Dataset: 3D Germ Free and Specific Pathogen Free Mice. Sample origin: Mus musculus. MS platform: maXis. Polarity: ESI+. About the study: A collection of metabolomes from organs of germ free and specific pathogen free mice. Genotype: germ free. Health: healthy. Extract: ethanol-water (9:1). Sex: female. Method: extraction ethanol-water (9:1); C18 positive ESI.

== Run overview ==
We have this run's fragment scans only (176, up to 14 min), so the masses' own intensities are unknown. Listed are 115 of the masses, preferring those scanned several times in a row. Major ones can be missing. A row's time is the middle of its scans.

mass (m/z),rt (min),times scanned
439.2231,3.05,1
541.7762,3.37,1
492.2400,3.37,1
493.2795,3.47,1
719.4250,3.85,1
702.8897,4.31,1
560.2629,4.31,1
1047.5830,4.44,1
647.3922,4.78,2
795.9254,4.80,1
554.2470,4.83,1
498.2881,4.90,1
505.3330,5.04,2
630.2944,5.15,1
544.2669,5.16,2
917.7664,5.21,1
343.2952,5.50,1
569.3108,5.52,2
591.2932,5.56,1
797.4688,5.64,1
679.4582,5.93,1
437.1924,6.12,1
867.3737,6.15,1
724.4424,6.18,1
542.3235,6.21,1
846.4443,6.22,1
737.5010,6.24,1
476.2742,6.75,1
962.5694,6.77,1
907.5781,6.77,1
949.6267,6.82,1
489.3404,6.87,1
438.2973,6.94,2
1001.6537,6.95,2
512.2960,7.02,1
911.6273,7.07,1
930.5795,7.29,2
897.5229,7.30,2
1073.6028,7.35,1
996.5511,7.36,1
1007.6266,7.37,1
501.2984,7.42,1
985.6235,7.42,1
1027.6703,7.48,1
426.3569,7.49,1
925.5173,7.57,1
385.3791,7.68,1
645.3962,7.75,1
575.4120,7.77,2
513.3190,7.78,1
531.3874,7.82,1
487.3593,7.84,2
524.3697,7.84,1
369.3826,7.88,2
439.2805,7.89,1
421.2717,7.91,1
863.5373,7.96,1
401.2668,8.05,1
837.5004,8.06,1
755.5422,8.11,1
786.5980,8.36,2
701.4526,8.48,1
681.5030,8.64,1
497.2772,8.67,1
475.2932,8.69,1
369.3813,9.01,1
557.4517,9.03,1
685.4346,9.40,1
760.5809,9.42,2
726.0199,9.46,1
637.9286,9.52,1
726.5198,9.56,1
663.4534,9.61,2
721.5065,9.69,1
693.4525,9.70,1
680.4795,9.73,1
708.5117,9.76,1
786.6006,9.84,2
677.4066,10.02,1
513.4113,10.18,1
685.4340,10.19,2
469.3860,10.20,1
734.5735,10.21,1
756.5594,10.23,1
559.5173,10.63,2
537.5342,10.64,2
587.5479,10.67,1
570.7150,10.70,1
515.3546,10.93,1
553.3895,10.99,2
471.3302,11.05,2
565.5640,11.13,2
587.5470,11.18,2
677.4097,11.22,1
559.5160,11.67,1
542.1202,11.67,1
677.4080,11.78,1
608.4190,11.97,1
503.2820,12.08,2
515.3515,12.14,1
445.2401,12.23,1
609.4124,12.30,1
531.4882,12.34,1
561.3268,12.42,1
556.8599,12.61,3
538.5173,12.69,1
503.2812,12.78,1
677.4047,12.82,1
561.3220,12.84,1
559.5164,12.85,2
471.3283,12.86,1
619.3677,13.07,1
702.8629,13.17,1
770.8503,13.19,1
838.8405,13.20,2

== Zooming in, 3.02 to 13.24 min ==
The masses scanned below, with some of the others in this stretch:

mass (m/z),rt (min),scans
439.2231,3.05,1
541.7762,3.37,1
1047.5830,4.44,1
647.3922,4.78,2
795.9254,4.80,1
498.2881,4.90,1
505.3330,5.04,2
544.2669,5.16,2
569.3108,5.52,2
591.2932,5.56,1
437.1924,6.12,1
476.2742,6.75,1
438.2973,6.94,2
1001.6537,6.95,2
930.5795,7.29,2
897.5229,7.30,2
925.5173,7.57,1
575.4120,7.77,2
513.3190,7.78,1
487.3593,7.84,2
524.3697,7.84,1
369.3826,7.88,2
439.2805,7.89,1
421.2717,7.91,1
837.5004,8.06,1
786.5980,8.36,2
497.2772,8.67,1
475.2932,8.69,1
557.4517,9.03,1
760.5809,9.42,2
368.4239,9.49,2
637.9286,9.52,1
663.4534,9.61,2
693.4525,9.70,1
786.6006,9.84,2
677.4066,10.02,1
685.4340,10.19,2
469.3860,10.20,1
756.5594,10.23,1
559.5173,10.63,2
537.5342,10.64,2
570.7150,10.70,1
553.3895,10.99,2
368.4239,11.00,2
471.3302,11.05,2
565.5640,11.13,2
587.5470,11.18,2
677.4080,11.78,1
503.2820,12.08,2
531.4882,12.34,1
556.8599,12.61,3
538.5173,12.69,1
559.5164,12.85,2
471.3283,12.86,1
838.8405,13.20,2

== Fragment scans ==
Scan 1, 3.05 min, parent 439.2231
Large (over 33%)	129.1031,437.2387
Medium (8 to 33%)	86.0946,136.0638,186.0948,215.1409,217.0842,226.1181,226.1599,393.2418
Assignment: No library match. No confident formula. By mass alone: 129.1031 C6H13N2O+.

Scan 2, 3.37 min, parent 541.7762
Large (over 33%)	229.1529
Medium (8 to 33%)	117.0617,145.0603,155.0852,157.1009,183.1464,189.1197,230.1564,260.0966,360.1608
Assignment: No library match. No confident formula. By mass alone: 157.1009 C12H13+, 155.0852 C12H11+, 145.0603 C5H9N2O3+.

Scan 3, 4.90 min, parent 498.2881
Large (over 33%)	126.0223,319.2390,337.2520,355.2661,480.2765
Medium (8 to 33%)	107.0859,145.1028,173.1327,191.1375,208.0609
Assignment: Composition C26H44NO6S+; not identified further. Class: Steroids and steroid derivatives.
Peak formulas, by exact mass: 107.0859 = C8H11+ | 126.0223 = C2H8NO3S+ | 173.1327 = C13H17+ | 208.0609 = C10H10NO4+ | 337.2520 = C24H33O+ | 355.2661 = C21H39O2S+ | 480.2765 = C26H42NO5S+

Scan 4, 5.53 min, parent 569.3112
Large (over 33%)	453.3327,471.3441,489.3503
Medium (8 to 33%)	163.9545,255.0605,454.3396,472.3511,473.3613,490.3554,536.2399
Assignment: Likely formula C28H50O8S ([M+Na]+, ion C28H50NaO8S+).

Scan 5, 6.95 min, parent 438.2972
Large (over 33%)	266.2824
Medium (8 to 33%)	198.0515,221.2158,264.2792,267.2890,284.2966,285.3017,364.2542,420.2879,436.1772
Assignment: Composition C21H45NO6P+; not identified further.

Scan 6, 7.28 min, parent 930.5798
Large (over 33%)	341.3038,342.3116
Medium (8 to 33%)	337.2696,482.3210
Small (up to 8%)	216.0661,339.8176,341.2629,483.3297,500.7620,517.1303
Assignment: Ion formula probably C50H76N9O8+.
Peak formulas, by exact mass: 216.0661 = C12H10NO3+ | 341.2629 = C11H33N8O4+ | 342.3116 = C19H40N3O2+
Ranked candidates for C50H75N9O8 [M+H]+: 49% CCC(C)C(NC(=O)C(CC(O)C(CC(C)C)NC(=O)C(Cc1cnc[nH]1)N(C)C(=O)C(Cc1ccccc1)NC(=O)C1CCCN1C(=O)OC(C)(C)C)C(C)C)C(=O)NCc1ccccn1 | 51% none of these

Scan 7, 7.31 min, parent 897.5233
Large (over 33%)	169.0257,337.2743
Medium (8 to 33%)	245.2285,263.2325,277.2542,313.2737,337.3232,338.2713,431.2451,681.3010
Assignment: Ion formula probably C44H83O14P2+. Another ion of the same compound would help confirm this.
Peak formulas, by exact mass: 169.0257 = C4H10O5P+ | 277.2542 = C19H33O+ | 313.2737 = C19H37O3+ | 337.2743 = C21H37O3+

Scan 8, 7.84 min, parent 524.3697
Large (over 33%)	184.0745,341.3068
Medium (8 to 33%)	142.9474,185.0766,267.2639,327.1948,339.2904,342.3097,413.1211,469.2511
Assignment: lysophosphatidylcholine; LPC 18:0; C26H54NO7P; [M+H]+. Branching and the place of the chain on the backbone are not determined.
Peak formulas, by exact mass: 327.1948 = C14H32O6P+ | 339.2904 = C21H39O3+ | 341.3068 = C21H41O3+

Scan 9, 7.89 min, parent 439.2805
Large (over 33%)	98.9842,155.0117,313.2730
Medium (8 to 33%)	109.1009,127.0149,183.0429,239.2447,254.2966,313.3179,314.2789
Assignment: Likely formula C21H43O7P ([M+H]+, ion C21H44O7P+). Class: Glycerophospholipids.
Peak formulas, by exact mass: 98.9842 = H4O4P+ | 109.1009 = C8H13+ | 127.0149 = C2H8O4P+ | 313.2730 = C19H37O3+
Ranked candidates for C21H43O7P [M+H]+: 38% CCCCCCCCCCCCCCCC(=O)OCC(O)COP(=O)(O)OCC | 19% CCCCCCCCCCCCCCCC(=O)OCC(O)COP(=O)(OC)OC | 43% none of these

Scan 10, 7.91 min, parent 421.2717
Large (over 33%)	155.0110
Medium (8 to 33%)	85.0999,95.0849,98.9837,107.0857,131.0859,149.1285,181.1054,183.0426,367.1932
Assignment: Comes out with scan 9, and together they fit one molecule, C21H43O7P, as [M+H]+ there and [M+H-H2O]+ here. So this ion is probably C21H42O6P+.
Peak formulas, by exact mass: 95.0849 = C7H11+ | 98.9837 = H4O4P+ | 107.0857 = C8H11+ | 131.0859 = C10H11+ | 155.0110 = C3H8O5P+ | 183.0426 = C5H12O5P+
Ranked candidates for C21H41O6P [M+H]+: 19% CCCCCCCC=CCCCCCCCCC1OCC(COP(=O)(O)O)O1 | 14% CPA(18:0/0:0), CCCCCCCCCCCCCCCCCC(=O)OCC1COP(=O)(O)O1 | 11% CCCCCCCCC=CCCCCCCCC1OCC(COP(=O)(O)O)O1 | 6% CCCCCCCCCCCCCCCC(=O)OC=CCOP(=O)(O)OCC | 50% none of these

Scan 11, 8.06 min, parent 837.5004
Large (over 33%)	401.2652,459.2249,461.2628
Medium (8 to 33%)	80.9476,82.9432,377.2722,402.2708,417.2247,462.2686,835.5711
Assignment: Ion formula probably C44H79KO10P+. Another ion of the same compound would help confirm this.

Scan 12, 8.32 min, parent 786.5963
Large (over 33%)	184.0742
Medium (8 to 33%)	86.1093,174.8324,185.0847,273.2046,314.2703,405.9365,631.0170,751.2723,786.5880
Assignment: Level 3: PC 36:2 | C44H84NO8P | [M+H]+.
Peak formulas, by exact mass: 184.0742 = C5H15NO4P+ | 273.2046 = C15H29O4+ | 314.2703 = C18H36NO3+

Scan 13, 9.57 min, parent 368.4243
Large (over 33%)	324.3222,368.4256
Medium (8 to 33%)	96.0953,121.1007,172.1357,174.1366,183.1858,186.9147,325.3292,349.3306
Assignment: Ion formula probably C25H54N+. This scan alone may not settle the call. Much of the strong signal is not assigned to this ion.

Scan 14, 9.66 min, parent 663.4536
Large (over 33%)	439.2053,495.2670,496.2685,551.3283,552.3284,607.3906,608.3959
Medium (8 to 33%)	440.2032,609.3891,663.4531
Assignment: Likely Tris(2,4-di-tert-butylphenyl)phosphate, CC(C)(C)c1ccc(OP(=O)(Oc2ccc(C(C)(C)C)cc2C(C)(C)C)Oc2ccc(C(C)(C)C)cc2C(C)(C)C)c(C(C)(C)C)c1 (C42H63O4P, [M+H]+). Class: Organic phosphoric acids and derivatives.
Peak formulas, by exact mass: 439.2053 = C26H32O4P+ | 495.2670 = C30H40O4P+ | 551.3283 = C34H48O4P+ | 607.3906 = C38H56O4P+ | 608.3959 = C38H57O4P+• | 663.4531 = C42H64O4P+ (precursor)
Ranked candidates for C42H63O4P [M+H]+: 80% Tris(2,4-di-tert-butylphenyl)phosphate, CC(C)(C)c1ccc(OP(=O)(Oc2ccc(C(C)(C)C)cc2C(C)(C)C)Oc2ccc(C(C)(C)C)cc2C(C)(C)C)c(C(C)(C)C)c1 | 20% none of these

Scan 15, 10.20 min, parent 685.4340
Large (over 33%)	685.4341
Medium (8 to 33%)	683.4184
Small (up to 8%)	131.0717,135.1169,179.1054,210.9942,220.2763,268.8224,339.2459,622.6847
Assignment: Ion formula probably C42H63NaO4P+. Another ion of the same compound would help confirm this.

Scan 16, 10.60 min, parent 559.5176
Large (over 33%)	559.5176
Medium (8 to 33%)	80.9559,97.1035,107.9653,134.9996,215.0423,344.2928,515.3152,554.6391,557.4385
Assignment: Ion formula probably C34H68N2NaO2+. Another ion of the same compound would help confirm this. Much of the strong signal is not assigned to this ion.

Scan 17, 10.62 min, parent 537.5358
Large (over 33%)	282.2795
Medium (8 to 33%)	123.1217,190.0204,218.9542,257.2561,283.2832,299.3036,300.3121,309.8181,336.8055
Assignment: Ion formula probably C34H69N2O2+. Class: Fatty Acyls.
Peak formulas, by exact mass: 282.2795 = C18H36NO+
Ranked candidates for C34H68N2O2 [M+H]+: 29% N-[2-(hexadecanoylamino)ethyl]hexadecanamide, CCCCCCCCCCCCCCCC(=O)NCCNC(=O)CCCCCCCCCCCCCCC | 5% 2-hexyl-N-[2-(2-hexyldecanoylamino)ethyl]decanamide, CCCCCCCCC(CCCCCC)C(=O)NCCNC(=O)C(CCCCCC)CCCCCCCC | 66% none of these

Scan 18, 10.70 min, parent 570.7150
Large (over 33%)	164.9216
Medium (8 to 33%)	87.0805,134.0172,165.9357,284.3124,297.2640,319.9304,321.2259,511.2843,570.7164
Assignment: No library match. No confident formula.

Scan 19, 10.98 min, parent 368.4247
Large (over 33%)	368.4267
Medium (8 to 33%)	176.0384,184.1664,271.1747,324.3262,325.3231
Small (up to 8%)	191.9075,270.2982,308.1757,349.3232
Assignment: Ion formula probably C25H54N+. This scan alone may not settle the call.

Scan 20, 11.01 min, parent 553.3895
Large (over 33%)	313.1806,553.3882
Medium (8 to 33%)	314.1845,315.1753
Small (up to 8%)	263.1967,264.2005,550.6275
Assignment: Ion formula probably C30H58NaO5S+.
Peak formulas, by exact mass: 263.1967 = C15H28NaO2+ | 313.1806 = C15H30NaO3S+ | 553.3882 = C30H58NaO5S+ (precursor)
Ranked candidates for C30H58O5S [M+Na]+: 37% Didodecyl 3,3'-sulphinylbispropionate, CCCCCCCCCCCCOC(=O)CC[S+]([O-])CCC(=O)OCCCCCCCCCCCC | 63% none of these

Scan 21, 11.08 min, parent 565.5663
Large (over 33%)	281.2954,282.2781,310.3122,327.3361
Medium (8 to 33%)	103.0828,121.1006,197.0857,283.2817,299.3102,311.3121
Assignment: Ion formula probably C36H73N2O2+. Much of the strong signal is not assigned to this ion.

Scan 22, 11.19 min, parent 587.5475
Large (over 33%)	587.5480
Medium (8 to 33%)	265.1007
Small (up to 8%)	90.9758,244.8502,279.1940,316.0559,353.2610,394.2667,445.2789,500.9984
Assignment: Ion formula probably C36H72N2NaO2+. Another ion of the same compound would help confirm this.

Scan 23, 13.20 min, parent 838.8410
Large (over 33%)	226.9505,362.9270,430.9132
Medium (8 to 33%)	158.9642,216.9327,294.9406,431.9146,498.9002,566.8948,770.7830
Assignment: Reads as salt cluster ion. This scan alone may not settle the call.

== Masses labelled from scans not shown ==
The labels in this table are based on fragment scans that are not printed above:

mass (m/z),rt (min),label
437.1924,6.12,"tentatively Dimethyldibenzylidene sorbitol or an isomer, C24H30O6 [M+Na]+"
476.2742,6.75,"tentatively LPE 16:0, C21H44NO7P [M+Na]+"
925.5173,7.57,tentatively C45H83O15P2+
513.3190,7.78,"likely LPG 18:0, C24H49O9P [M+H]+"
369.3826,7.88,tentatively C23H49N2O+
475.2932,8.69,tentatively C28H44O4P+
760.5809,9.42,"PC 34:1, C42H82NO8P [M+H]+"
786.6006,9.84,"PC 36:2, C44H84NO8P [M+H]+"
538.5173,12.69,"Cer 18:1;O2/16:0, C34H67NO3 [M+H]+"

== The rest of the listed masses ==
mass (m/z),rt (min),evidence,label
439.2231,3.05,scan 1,unlabelled
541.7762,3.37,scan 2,unlabelled
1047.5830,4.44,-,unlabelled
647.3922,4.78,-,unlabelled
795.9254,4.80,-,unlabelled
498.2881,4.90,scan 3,C26H44NO6S+
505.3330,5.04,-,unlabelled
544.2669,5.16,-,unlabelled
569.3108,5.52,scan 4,probably C28H50O8S [M+Na]+
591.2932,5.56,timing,probably [M+2Na-H]+ of the molecule that gives 569.3108 (C28H50O8S)
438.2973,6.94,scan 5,probably C21H45NO6P+
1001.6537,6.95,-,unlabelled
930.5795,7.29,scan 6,tentatively C50H76N9O8+
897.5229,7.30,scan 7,tentatively C44H83O14P2+
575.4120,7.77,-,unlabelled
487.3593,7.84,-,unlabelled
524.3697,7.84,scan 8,"LPC 18:0, C26H54NO7P [M+H]+"
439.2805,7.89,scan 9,probably C21H43O7P [M+H]+
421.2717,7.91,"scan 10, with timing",probably [M+H-H2O]+ of the molecule that gives 439.2805 (C21H43O7P)
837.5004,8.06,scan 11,tentatively C44H79KO10P+
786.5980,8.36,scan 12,"PC 36:2, C44H84NO8P [M+H]+"
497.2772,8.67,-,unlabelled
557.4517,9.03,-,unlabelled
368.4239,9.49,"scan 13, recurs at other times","tentatively C25H54N+ (the spectrum may be mixed) (perhaps background, or a peak's tail)"
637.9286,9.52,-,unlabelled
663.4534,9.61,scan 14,"likely Tris(2,4-di-tert-butylphenyl)phosphate, C42H63O4P [M+H]+, usually a lab contaminant"
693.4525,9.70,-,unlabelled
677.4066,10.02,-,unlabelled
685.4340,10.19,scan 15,tentatively C42H63NaO4P+
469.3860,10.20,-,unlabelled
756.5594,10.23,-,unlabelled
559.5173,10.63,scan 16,tentatively C34H68N2NaO2+ (the spectrum may be mixed)
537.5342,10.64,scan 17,tentatively C34H69N2O2+
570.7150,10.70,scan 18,unlabelled
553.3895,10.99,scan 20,tentatively C30H58NaO5S+
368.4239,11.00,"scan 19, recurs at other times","tentatively C25H54N+ (perhaps background, or a peak's tail)"
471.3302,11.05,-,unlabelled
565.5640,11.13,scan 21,tentatively C36H73N2O2+ (the spectrum may be mixed)
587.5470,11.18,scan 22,tentatively C36H72N2NaO2+
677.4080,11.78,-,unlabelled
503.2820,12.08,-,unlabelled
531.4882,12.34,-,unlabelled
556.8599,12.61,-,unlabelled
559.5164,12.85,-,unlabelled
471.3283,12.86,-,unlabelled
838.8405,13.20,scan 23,probably a salt cluster ion

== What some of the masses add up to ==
- At 5.52 min, 2 masses probably come from one molecule, C28H50O8S: 569.3108 [M+Na]+ and 591.2932 [M+2Na-H]+.
- At 7.89 min, 2 masses probably come from one molecule, C21H43O7P: 439.2805 [M+H]+ and 421.2717 [M+H-H2O]+.